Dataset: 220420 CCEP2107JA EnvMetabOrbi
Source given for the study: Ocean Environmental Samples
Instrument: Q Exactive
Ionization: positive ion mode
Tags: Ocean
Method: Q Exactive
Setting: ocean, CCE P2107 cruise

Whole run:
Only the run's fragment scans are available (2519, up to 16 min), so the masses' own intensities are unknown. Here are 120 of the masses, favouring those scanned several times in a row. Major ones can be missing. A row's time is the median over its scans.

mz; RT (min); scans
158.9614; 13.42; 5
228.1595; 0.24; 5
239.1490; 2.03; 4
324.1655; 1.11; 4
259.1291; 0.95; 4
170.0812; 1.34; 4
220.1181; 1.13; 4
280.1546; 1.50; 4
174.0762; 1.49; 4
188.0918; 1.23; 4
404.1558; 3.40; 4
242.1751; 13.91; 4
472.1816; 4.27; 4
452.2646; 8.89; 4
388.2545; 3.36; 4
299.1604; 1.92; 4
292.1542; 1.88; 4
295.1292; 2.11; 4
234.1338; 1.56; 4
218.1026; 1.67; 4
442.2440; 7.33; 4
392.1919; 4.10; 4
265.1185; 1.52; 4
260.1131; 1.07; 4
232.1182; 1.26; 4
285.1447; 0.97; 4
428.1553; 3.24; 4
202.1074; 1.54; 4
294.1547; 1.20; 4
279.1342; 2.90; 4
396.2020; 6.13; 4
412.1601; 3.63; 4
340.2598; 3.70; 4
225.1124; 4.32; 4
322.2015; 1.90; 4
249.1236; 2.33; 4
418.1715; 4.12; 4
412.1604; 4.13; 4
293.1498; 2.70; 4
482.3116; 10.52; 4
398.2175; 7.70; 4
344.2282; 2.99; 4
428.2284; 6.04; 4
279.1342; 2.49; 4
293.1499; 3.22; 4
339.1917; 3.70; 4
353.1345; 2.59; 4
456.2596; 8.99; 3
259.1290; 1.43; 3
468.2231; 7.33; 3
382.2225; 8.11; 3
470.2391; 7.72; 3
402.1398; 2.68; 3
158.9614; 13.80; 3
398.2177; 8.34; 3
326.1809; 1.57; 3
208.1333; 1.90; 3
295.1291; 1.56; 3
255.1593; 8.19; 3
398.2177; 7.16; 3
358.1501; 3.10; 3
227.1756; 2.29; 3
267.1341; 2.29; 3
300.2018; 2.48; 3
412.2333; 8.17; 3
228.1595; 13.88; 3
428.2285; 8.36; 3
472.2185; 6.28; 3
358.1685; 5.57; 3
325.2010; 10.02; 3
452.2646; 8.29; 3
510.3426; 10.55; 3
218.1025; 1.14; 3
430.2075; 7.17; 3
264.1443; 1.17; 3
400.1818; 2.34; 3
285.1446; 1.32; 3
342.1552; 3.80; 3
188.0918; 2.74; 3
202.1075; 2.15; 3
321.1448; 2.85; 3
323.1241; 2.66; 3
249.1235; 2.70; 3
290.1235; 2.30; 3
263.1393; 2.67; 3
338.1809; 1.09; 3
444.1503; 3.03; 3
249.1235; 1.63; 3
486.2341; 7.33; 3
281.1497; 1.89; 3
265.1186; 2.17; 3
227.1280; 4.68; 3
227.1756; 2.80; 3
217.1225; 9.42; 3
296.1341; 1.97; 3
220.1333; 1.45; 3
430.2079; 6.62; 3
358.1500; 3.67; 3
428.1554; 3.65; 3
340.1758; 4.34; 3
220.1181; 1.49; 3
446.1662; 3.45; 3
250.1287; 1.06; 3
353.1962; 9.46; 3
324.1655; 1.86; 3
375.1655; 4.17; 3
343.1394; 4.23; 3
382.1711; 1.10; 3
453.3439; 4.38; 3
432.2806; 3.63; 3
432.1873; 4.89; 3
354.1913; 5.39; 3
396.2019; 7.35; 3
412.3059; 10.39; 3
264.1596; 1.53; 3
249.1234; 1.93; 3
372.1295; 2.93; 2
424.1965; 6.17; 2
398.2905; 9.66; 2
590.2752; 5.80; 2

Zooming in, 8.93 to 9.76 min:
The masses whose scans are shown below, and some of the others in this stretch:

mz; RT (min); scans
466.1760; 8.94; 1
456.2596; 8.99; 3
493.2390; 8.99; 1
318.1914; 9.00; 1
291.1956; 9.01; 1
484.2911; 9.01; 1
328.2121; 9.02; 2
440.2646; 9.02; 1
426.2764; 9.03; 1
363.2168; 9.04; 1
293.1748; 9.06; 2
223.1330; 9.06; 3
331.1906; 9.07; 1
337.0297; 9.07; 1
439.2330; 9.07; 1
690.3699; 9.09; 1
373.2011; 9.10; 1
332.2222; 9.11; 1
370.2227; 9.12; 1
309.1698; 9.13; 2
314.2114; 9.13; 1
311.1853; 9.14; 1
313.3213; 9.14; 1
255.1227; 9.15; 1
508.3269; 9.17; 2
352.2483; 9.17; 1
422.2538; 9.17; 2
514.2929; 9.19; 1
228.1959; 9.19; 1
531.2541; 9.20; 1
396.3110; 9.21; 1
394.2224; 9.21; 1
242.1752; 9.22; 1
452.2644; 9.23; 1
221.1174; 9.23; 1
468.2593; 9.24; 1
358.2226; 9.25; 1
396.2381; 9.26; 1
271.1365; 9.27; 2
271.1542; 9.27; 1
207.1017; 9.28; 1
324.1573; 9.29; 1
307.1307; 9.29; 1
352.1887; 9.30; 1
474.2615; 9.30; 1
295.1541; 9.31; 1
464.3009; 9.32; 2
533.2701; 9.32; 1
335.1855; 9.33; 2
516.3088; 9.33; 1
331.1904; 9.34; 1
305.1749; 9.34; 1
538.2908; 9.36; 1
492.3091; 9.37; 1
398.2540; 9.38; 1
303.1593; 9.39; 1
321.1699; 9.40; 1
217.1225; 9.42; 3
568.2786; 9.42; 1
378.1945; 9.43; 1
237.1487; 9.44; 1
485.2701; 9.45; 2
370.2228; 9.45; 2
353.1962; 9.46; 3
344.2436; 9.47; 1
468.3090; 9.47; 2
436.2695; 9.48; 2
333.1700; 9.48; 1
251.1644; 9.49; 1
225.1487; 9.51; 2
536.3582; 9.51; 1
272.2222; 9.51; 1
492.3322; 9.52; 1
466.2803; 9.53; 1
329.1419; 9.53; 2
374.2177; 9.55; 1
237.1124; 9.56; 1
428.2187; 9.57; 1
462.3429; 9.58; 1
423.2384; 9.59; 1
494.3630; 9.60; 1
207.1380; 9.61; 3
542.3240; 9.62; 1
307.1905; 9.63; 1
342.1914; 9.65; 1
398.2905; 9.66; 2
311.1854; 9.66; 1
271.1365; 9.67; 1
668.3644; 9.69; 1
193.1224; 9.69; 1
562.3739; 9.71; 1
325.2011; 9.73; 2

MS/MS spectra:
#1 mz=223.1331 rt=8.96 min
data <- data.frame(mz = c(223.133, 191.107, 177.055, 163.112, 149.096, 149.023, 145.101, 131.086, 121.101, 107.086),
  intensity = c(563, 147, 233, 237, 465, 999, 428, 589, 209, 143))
Composition C13H19O3+; not identified further.
Fragment ions:
  223.133 = precursor
  191.107 = C12H15O2+
  163.112 = C11H15O+
  149.096 = C10H13O+
  145.101 = C11H13+
  131.086 = C10H11+
  121.101 = C9H13+
  107.086 = C8H11+

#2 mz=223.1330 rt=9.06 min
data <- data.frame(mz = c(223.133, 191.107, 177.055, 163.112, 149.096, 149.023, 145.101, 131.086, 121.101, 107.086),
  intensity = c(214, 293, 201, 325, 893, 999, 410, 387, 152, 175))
Composition C13H19O3+; not identified further.
Fragment ions:
  223.133 = precursor
  191.107 = C12H15O2+
  163.112 = C11H15O+
  149.096 = C10H13O+
  145.101 = C11H13+
  131.086 = C10H11+
  121.101 = C9H13+
  107.086 = C8H11+

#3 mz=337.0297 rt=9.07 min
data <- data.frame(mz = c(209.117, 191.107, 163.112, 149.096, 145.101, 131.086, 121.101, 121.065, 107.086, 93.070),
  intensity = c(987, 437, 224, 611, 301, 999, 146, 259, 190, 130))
By mass alone: 131.086 C10H11+, 121.101 C9H13+, 121.065 C8H9O+, 107.086 C8H11+, 93.070 C7H9+.

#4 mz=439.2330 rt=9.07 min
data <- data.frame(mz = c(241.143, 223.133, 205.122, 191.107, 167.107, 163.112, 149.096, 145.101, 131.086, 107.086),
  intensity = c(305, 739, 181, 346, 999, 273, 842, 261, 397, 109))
Composition C23H35O8+; not identified further.
Fragment ions:
  241.143 = C13H21O4+
  223.133 = C13H19O3+
  205.122 = C13H17O2+
  191.107 = C12H15O2+
  167.107 = C10H15O2+
  163.112 = C11H15O+
  149.096 = C10H13O+
  145.101 = C11H13+
  131.086 = C10H11+
  107.086 = C8H11+

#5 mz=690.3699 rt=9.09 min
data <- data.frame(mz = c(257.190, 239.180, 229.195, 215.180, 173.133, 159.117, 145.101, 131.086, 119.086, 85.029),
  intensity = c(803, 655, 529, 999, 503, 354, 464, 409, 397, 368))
Best ion formula, uncertain: C33H56NO14+.
Fragment ions:
  257.190 = C18H25O+
  239.180 = C18H23+
  229.195 = C17H25+
  215.180 = C16H23+
  173.133 = C13H17+
  159.117 = C12H15+
  145.101 = C11H13+
  131.086 = C10H11+
  119.086 = C9H11+
  85.029 = C4H5O2+

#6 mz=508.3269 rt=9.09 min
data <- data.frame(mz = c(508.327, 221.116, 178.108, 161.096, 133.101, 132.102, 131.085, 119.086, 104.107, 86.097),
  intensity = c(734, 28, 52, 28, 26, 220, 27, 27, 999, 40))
Tentatively CCC=CCC=CCC=CCC=CCC=CCC(=O)OCC(O)COC(OCC[N+](C)(C)C)C(=O)[O-] or a related isomer (C28H45NO7, [M+H]+).
Fragment ions:
  508.327 = precursor
  178.108 = C7H16NO4+
  132.102 = C6H14NO2+
  104.107 = C5H14NO+
  86.097 = C5H12N+

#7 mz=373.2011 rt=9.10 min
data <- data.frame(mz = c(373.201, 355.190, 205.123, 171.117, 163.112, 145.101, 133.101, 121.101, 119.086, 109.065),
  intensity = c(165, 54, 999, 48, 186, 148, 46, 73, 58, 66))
Composition C22H29O5+; not identified further.
Fragment ions:
  373.201 = precursor
  355.190 = C22H27O4+
  205.123 = C13H17O2+
  171.117 = C13H15+
  163.112 = C11H15O+
  145.101 = C11H13+
  133.101 = C10H13+
  121.101 = C9H13+
  119.086 = C9H11+
  109.065 = C7H9O+

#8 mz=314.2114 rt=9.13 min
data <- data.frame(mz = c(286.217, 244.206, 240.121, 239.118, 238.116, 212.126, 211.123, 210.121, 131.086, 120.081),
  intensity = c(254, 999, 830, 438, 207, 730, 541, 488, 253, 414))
Best ion formula, uncertain: C20H28NO2+. This scan alone may not settle the call.
Fragment ions:
  286.217 = C19H28NO+
  244.206 = C17H26N+
  131.086 = C10H11+
  120.081 = C8H10N+

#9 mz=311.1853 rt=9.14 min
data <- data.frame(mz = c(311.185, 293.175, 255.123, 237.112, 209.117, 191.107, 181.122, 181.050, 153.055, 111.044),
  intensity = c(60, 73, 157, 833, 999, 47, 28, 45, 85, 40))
Likely formula C17H26O5 ([M+H]+, ion C17H27O5+).
Fragment ions:
  311.185 = precursor
  293.175 = C17H25O4+
  255.123 = C13H19O5+
  237.112 = C13H17O4+
  209.117 = C12H17O3+
  191.107 = C12H15O2+
  181.050 = C9H9O4+
  153.055 = C8H9O3+
  111.044 = C6H7O2+

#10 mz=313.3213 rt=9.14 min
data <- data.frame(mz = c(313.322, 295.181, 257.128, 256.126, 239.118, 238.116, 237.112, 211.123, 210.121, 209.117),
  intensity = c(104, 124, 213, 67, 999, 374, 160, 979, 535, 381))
Composition C19H41N2O+; not identified further. This scan alone may not settle the call. Some main peaks are unassigned, so the spectrum may be mixed.

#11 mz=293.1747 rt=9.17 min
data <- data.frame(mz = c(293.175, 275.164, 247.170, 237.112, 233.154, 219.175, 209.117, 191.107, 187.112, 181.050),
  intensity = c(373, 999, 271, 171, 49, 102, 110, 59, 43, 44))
Level 3: related to the [M+H]+ ion of Terrecyclic Acid, C=C1C(=O)CC2C3CCC(C(=O)O)C12CC3(C)C, with +C2H4O (+44.0262 Da). So [M+H]+ of C17H24O4. The formula is firmer than the structure.
Fragment ions:
  293.175 = precursor
  275.164 = C17H23O3+
  247.170 = C16H23O2+
  237.112 = C13H17O4+
  233.154 = C15H21O2+
  219.175 = C15H23O+
  209.117 = C12H17O3+
  191.107 = C12H15O2+
  187.112 = C13H15O+

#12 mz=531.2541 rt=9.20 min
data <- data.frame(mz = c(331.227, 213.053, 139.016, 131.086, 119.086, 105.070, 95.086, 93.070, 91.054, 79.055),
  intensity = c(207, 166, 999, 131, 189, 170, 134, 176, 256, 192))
By mass alone: 131.086 C10H11+, 119.086 C9H11+, 105.070 C8H9+, 95.086 C7H11+, 93.070 C7H9+, 91.054 C7H7+, 79.055 C6H7+. Commonly read as 91.054 (benzyl or tropylium), though other structures fit. Ranked ion formulas (unconfirmed): C26H44O7PS+ 0.09.

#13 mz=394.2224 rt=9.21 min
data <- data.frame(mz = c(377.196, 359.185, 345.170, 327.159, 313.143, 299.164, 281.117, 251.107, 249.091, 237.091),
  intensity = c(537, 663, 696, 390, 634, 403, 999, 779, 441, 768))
Likely formula C21H28O6 ([M+NH4]+, ion C21H32NO6+).
Fragment ions:
  377.196 = C21H29O6+
  359.185 = C21H27O5+
  345.170 = C20H25O5+
  327.159 = C20H23O4+
  313.143 = C19H21O4+
  299.164 = C19H23O3+
  281.117 = C18H17O3+

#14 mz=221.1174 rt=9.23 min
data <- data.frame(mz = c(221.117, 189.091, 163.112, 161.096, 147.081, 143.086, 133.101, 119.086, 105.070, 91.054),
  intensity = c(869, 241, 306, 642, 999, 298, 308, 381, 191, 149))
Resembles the [M+H]+ spectrum of Methyl jasmonate (CCC=CCC1C(=O)CCC1CC(=O)OC, m/z 225.1485); the precursor differs by -H4. So [M+H]+ of C13H16O3. The formula is firmer than the structure.
Fragment ions:
  221.117 = precursor
  189.091 = C12H13O2+
  161.096 = C11H13O+
  147.081 = C10H11O+
  143.086 = C11H11+
  133.101 = C10H13+
  119.086 = C9H11+
  105.070 = C8H9+
  91.054 = C7H7+

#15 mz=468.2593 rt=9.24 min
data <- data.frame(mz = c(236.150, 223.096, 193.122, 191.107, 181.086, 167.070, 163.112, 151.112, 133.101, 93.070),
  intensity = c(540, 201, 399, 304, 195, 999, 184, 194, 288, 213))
Composition C24H38NO8+; not identified further.
Fragment ions:
  236.150 = C10H22NO5+
  223.096 = C12H15O4+
  193.122 = C12H17O2+
  191.107 = C12H15O2+
  181.086 = C10H13O3+
  167.070 = C9H11O3+
  163.112 = C11H15O+
  151.112 = C10H15O+
  133.101 = C10H13+
  93.070 = C7H9+

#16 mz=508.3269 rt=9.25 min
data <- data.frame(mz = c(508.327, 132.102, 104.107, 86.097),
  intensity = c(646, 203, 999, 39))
[M+H]+ of C28H45NO7; probably CCC=CCC=CCC=CCC=CCC=CCC(=O)OCC(O)COC(OCC[N+](C)(C)C)C(=O)[O-] or a near isomer.
Fragment ions:
  508.327 = precursor
  132.102 = C6H14NO2+
  104.107 = C5H14NO+

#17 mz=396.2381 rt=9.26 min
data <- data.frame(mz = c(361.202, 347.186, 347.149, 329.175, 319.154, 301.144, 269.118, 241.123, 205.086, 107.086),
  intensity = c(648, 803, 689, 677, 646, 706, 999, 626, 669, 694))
Best ion formula, uncertain: C21H34NO6+.
Fragment ions:
  361.202 = C21H29O5+
  347.186 = C20H27O5+
  329.175 = C20H25O4+
  319.154 = C18H23O5+
  301.144 = C18H21O4+
  205.086 = C12H13O3+
  107.086 = C8H11+

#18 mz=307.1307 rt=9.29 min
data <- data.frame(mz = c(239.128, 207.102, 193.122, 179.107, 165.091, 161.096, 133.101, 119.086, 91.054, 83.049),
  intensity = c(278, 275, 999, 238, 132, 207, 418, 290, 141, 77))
Best ion formula, uncertain: C14H24ClO5+. This ion alone may not settle the call.
Fragment ions:
  239.128 = C13H19O4+
  207.102 = C12H15O3+
  193.122 = C12H17O2+
  179.107 = C11H15O2+
  165.091 = C10H13O2+
  161.096 = C11H13O+
  133.101 = C10H13+
  119.086 = C9H11+
  91.054 = C7H7+
  83.049 = C5H7O+

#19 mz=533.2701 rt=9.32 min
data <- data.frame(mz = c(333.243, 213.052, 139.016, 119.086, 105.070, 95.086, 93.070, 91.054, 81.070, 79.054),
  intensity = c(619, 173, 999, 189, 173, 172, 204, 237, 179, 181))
By mass alone: 119.086 C9H11+, 105.070 C8H9+, 95.086 C7H11+, 93.070 C7H9+, 91.054 C7H7+, 81.070 C6H9+, 79.054 C6H7+. Commonly read as 91.054 (benzyl or tropylium), though other structures fit. Ranked ion formulas (unconfirmed): C26H46O7PS+ 0.10.

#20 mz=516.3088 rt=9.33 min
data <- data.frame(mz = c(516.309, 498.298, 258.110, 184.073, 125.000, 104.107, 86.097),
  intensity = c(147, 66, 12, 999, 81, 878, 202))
Fragments are those of a lysophosphatidylcholine. Mass fits LPC 18:4, C26H46NO7P, as [M+H]+.
Fragment ions:
  516.309 = precursor
  498.298 = C26H45NO6P+
  184.073 = C5H15NO4P+
  125.000 = C2H6O4P+
  104.107 = C5H14NO+
  86.097 = C5H12N+

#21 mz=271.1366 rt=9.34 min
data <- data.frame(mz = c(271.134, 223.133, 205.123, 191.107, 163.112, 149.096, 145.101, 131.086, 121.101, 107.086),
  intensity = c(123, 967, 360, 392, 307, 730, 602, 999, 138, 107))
Best ion formula, uncertain: C14H23O3S+.
Fragment ions:
  271.134 = precursor
  223.133 = C13H19O3+
  205.123 = C13H17O2+
  191.107 = C12H15O2+
  163.112 = C11H15O+
  149.096 = C10H13O+
  145.101 = C11H13+
  131.086 = C10H11+
  121.101 = C9H13+
  107.086 = C8H11+

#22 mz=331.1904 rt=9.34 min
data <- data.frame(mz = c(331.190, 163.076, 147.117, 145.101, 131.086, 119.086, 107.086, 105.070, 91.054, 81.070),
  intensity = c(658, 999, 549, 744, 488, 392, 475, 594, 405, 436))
By mass alone: 147.117 C11H15+, 145.101 C11H13+, 131.086 C10H11+, 119.086 C9H11+, 107.086 C8H11+, 105.070 C8H9+, 91.054 C7H7+, 81.070 C6H9+. Commonly read as 91.054 (benzyl or tropylium), though other structures fit.

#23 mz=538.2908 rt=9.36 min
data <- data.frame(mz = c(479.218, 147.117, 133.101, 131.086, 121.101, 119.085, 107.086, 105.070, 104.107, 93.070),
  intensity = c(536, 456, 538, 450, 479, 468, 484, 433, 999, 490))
Comes out with scan 20, and together they fit one molecule, C26H46NO7P, as [M+H]+ there and [M+Na]+ here. Tentatively the lipid LPC 18:4 (C26H46NO7P, [M+Na]+). This scan alone may not settle the call.
Fragment ions:
  479.218 = C23H37NaO7P+
  147.117 = C11H15+
  133.101 = C10H13+
  131.086 = C10H11+
  121.101 = C9H13+
  119.085 = C9H11+
  107.086 = C8H11+
  105.070 = C8H9+
  104.107 = C5H14NO+
  93.070 = C7H9+

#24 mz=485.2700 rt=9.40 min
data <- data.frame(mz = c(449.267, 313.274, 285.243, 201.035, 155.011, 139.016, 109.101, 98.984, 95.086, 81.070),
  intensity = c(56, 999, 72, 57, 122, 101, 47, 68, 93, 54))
By mass alone: 95.086 C7H11+, 81.070 C6H9+.

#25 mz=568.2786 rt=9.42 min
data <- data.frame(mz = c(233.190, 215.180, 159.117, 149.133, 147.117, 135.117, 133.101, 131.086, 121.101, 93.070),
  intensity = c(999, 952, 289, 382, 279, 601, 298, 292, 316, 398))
Tentatively the lipid SQMG 16:3 (C25H42O11S, [M+NH4]+).
Fragment ions:
  233.190 = C16H25O+
  215.180 = C16H23+
  159.117 = C12H15+
  149.133 = C11H17+
  147.117 = C11H15+
  135.117 = C10H15+
  133.101 = C10H13+
  131.086 = C10H11+
  121.101 = C9H13+
  93.070 = C7H9+

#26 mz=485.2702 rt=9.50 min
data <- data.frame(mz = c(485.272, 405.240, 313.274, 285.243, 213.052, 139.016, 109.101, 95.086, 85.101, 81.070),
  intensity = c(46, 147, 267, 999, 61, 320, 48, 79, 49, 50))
By mass alone: 95.086 C7H11+, 81.070 C6H9+.

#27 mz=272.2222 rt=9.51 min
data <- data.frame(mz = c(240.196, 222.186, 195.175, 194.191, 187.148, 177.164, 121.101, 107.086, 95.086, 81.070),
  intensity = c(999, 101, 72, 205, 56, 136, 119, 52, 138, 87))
Composition C15H30NO3+; not identified further.
Fragment ions:
  240.196 = C14H26NO2+
  222.186 = C14H24NO+
  195.175 = C13H23O+
  194.191 = C13H24N+
  187.148 = C14H19+
  177.164 = C13H21+
  121.101 = C9H13+
  107.086 = C8H11+
  95.086 = C7H11+
  81.070 = C6H9+

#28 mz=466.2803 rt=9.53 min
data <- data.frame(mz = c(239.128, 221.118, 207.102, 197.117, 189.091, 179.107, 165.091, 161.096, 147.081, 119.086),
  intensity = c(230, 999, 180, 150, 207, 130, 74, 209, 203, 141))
Likely formula C25H36O7 ([M+NH4]+, ion C25H40NO7+).
Fragment ions:
  239.128 = C13H19O4+
  221.118 = C13H17O3+
  207.102 = C12H15O3+
  197.117 = C11H17O3+
  189.091 = C12H13O2+
  179.107 = C11H15O2+
  165.091 = C10H13O2+
  161.096 = C11H13O+
  147.081 = C10H11O+
  119.086 = C9H11+

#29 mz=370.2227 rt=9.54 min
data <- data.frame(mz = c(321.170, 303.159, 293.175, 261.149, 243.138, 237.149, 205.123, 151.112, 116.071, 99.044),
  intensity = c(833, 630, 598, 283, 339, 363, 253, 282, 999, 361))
Composition C19H32NO6+; not identified further.
Fragment ions:
  321.170 = C18H25O5+
  303.159 = C18H23O4+
  293.175 = C17H25O4+
  261.149 = C16H21O3+
  243.138 = C16H19O2+
  237.149 = C14H21O3+
  205.123 = C13H17O2+
  151.112 = C10H15O+
  99.044 = C5H7O2+

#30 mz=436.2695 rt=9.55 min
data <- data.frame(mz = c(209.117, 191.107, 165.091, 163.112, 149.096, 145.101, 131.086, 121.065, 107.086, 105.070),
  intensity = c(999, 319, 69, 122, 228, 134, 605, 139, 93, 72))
Likely formula C24H34O6 ([M+NH4]+, ion C24H38NO6+).
Fragment ions:
  209.117 = C12H17O3+
  191.107 = C12H15O2+
  165.091 = C10H13O2+
  163.112 = C11H15O+
  149.096 = C10H13O+
  145.101 = C11H13+
  131.086 = C10H11+
  121.065 = C8H9O+
  107.086 = C8H11+
  105.070 = C8H9+

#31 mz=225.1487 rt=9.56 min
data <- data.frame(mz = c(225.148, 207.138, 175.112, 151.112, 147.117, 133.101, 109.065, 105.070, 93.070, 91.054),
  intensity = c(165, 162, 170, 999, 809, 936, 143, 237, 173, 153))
Composition C13H21O3+; not identified further.
Fragment ions:
  225.148 = precursor
  207.138 = C13H19O2+
  175.112 = C12H15O+
  151.112 = C10H15O+
  147.117 = C11H15+
  133.101 = C10H13+
  109.065 = C7H9O+
  105.070 = C8H9+
  93.070 = C7H9+
  91.054 = C7H7+

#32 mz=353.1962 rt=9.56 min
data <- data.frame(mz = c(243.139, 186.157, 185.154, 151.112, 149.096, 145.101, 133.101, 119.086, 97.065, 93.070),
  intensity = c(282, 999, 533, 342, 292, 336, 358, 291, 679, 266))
Composition C19H29O6+; not identified further.
Fragment ions:
  243.139 = C16H19O2+
  185.154 = C11H21O2+
  151.112 = C10H15O+
  149.096 = C10H13O+
  145.101 = C11H13+
  133.101 = C10H13+
  119.086 = C9H11+
  97.065 = C6H9O+
  93.070 = C7H9+

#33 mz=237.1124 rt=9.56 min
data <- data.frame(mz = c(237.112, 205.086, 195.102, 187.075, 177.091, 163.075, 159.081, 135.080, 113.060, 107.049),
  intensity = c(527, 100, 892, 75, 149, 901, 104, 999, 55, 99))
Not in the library, but it fragments like 1-acetyl-2,4-dimethoxybenzene (COc1ccc(C(C)=O)c(OC)c1) offset by +56.0262 = +C3H4O. Ion C13H17O4+, neutral C13H16O4. The formula is firmer than the structure.
Fragment ions:
  237.112 = precursor
  195.102 = C11H15O3+
  187.075 = C12H11O2+
  177.091 = C11H13O2+
  163.075 = C10H11O2+
  159.081 = C11H11O+
  135.080 = C9H11O+
  107.049 = C7H7O+

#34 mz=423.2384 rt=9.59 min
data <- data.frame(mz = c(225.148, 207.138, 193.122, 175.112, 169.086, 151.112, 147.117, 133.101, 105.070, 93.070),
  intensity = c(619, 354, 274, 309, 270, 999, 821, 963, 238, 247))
Likely formula C23H34O7 ([M+H]+, ion C23H35O7+).
Fragment ions:
  225.148 = C13H21O3+
  207.138 = C13H19O2+
  193.122 = C12H17O2+
  175.112 = C12H15O+
  169.086 = C9H13O3+
  151.112 = C10H15O+
  147.117 = C11H15+
  133.101 = C10H13+
  105.070 = C8H9+
  93.070 = C7H9+

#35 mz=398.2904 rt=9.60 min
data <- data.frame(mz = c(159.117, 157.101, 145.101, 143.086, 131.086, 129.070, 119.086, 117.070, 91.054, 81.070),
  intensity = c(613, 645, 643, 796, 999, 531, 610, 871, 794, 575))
Composition C22H40NO5+; not identified further.
Fragment ions:
  159.117 = C12H15+
  157.101 = C12H13+
  145.101 = C11H13+
  143.086 = C11H11+
  131.086 = C10H11+
  129.070 = C10H9+
  119.086 = C9H11+
  117.070 = C9H9+
  91.054 = C7H7+
  81.070 = C6H9+

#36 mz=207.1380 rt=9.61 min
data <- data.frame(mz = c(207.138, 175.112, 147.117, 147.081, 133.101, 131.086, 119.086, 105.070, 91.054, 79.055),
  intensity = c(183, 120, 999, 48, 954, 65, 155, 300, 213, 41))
Composition C13H19O2+; not identified further.
Fragment ions:
  207.138 = precursor
  175.112 = C12H15O+
  147.117 = C11H15+
  147.081 = C10H11O+
  133.101 = C10H13+
  131.086 = C10H11+
  119.086 = C9H11+
  105.070 = C8H9+
  91.054 = C7H7+
  79.055 = C6H7+

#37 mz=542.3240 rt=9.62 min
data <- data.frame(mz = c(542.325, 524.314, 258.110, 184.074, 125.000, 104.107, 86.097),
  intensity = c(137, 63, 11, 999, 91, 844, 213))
Fragments are those of a lysophosphatidylcholine. Mass fits LPC 20:5, C28H48NO7P, as [M+H]+. The chain is known only by its carbons and double bonds.
Fragment ions:
  542.325 = precursor
  524.314 = C28H47NO6P+
  184.074 = C5H15NO4P+
  125.000 = C2H6O4P+
  104.107 = C5H14NO+
  86.097 = C5H12N+

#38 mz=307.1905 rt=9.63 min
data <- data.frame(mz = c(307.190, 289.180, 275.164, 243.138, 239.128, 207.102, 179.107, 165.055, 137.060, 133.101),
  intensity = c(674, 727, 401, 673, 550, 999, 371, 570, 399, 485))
Composition C18H27O4+; not identified further.
Fragment ions:
  307.190 = precursor
  289.180 = C18H25O3+
  275.164 = C17H23O3+
  243.138 = C16H19O2+
  239.128 = C13H19O4+
  207.102 = C12H15O3+
  179.107 = C11H15O2+
  165.055 = C9H9O3+
  137.060 = C8H9O2+
  133.101 = C10H13+

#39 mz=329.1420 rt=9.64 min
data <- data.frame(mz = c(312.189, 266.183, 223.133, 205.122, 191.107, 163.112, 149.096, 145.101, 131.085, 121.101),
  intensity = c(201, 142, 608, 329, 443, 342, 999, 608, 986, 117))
Ranked ion formulas (unconfirmed): C16H25O5S+ 0.78. Top candidate: [M+H]+ of C16H24O5S. If C16H25O5S+: fragments: 223.133 C13H19O3+, 205.122 C13H17O2+, 191.107 C12H15O2+, 163.112 C11H15O+, 149.096 C10H13O+, 145.101 C11H13+, 131.085 C10H11+, 121.101 C9H13+.

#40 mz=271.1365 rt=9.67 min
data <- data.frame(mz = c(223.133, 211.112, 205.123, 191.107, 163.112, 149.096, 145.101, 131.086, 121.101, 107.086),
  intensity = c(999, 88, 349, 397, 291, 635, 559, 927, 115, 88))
Best ion formula, uncertain: C14H23O3S+.
Fragment ions:
  223.133 = C13H19O3+
  205.123 = C13H17O2+
  191.107 = C12H15O2+
  163.112 = C11H15O+
  149.096 = C10H13O+
  145.101 = C11H13+
  131.086 = C10H11+
  121.101 = C9H13+
  107.086 = C8H11+

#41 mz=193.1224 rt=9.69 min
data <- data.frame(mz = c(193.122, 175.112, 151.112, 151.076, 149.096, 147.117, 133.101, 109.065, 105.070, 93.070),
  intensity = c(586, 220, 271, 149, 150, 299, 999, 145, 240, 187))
Composition C12H17O2+; not identified further.
Fragment ions:
  193.122 = precursor
  175.112 = C12H15O+
  151.112 = C10H15O+
  151.076 = C9H11O2+
  149.096 = C10H13O+
  147.117 = C11H15+
  133.101 = C10H13+
  109.065 = C7H9O+
  105.070 = C8H9+
  93.070 = C7H9+

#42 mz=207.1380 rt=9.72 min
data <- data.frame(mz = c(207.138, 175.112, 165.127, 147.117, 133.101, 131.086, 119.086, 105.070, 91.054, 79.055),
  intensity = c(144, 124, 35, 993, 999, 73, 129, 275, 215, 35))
Composition C13H19O2+; not identified further.
Fragment ions:
  207.138 = precursor
  175.112 = C12H15O+
  147.117 = C11H15+
  133.101 = C10H13+
  131.086 = C10H11+
  119.086 = C9H11+
  105.070 = C8H9+
  91.054 = C7H7+

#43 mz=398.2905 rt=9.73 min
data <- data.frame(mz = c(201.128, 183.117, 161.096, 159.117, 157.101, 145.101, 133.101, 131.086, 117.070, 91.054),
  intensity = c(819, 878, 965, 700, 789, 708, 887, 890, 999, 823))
Composition C22H40NO5+; not identified further.
Fragment ions:
  201.128 = C14H17O+
  183.117 = C14H15+
  161.096 = C11H13O+
  159.117 = C12H15+
  157.101 = C12H13+
  145.101 = C11H13+
  133.101 = C10H13+
  131.086 = C10H11+
  117.070 = C9H9+
  91.054 = C7H7+

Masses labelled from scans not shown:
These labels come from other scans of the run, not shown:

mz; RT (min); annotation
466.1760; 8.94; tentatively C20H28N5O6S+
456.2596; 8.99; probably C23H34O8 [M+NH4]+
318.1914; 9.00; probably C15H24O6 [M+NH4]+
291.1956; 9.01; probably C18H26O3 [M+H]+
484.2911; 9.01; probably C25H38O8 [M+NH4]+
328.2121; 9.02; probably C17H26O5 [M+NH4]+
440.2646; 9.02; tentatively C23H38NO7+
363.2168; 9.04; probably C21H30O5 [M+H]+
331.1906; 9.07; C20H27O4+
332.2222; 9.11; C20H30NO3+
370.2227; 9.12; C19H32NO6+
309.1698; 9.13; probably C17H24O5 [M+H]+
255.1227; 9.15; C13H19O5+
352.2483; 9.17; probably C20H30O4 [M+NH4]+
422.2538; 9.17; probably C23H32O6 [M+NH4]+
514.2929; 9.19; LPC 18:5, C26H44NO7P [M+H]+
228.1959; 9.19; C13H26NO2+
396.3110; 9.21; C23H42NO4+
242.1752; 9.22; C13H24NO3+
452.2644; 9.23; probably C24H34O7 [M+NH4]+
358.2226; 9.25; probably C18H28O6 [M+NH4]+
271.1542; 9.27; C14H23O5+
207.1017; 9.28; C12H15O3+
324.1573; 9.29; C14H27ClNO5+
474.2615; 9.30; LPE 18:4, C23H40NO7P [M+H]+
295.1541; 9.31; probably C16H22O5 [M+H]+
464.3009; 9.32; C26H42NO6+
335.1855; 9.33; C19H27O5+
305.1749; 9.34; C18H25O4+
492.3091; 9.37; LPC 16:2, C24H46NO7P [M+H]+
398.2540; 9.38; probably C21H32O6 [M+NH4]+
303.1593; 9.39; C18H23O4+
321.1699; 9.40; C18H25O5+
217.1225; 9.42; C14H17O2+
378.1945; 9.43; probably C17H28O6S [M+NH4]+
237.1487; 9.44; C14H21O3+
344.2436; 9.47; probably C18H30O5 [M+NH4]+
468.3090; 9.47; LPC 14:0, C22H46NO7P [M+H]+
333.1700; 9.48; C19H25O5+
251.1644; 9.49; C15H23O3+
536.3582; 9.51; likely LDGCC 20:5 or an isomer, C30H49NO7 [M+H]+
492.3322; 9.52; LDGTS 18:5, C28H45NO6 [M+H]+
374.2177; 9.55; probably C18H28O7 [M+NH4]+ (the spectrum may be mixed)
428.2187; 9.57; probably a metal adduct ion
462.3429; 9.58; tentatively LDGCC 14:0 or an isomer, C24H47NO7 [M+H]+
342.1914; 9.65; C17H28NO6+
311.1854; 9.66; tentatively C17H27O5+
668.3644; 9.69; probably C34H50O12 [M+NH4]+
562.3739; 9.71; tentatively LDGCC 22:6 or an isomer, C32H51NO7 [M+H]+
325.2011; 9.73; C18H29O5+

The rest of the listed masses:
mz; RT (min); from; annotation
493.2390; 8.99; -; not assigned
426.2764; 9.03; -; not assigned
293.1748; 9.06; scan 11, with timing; probably [M+H-H2O]+ of the molecule that gives 328.2121 (C17H26O5)
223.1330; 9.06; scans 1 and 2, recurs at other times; C13H19O3+ (perhaps background, or a peak's tail)
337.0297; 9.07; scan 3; not assigned
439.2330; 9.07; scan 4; C23H35O8+
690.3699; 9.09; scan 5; tentatively C33H56NO14+
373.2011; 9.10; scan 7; C22H29O5+
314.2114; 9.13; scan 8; tentatively C20H28NO2+
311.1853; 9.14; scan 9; probably C17H26O5 [M+H]+
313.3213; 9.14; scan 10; probably C19H41N2O+ (the spectrum may be mixed)
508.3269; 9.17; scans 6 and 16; likely CCC=CCC=CCC=CCC=CCC=CCC(=O)OCC(O)COC(OCC[N+](C)(C)C)C(=O)[O-] or an isomer, C28H45NO7 [M+H]+
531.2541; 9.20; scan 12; not assigned
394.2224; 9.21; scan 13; probably C21H28O6 [M+NH4]+
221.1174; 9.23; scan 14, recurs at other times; probably C13H16O3 [M+H]+ (perhaps background, or a peak's tail)
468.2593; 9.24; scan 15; C24H38NO8+
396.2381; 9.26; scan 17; tentatively C21H34NO6+
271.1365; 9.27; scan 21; tentatively C14H23O3S+
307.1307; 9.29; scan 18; tentatively C14H24ClO5+
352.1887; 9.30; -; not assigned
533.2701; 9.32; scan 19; not assigned
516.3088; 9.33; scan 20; LPC 18:4, C26H46NO7P [M+H]+
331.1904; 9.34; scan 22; not assigned
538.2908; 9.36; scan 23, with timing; probably [M+Na]+ of the molecule that gives 516.3088 (LPC 18:4)
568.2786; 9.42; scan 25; tentatively SQMG 16:3, C25H42O11S [M+NH4]+
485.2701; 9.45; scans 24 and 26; not assigned
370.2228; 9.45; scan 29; C19H32NO6+
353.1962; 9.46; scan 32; C19H29O6+
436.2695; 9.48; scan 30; probably C24H34O6 [M+NH4]+
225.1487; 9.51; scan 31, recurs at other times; C13H21O3+ (perhaps background, or a peak's tail)
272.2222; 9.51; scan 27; C15H30NO3+
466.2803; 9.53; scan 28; probably C25H36O7 [M+NH4]+
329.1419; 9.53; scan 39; not assigned
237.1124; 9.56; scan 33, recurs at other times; C13H17O4+ (perhaps background, or a peak's tail)
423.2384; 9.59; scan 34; probably C23H34O7 [M+H]+
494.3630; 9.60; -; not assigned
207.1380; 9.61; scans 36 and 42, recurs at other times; C13H19O2+ (perhaps background, or a peak's tail)
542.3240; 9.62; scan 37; LPC 20:5, C28H48NO7P [M+H]+
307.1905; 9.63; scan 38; C18H27O4+
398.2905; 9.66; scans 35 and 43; C22H40NO5+
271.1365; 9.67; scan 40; tentatively C14H23O3S+
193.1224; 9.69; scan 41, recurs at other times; C12H17O2+ (perhaps background, or a peak's tail)

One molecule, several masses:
- At 9.02 min, 2 masses probably come from one molecule, C17H26O5: 328.2121 [M+NH4]+ and 293.1748 [M+H-H2O]+.
- At 9.33 min, 2 masses probably come from one molecule, LPC 18:4 (C26H46NO7P): 516.3088 [M+H]+ and 538.2908 [M+Na]+.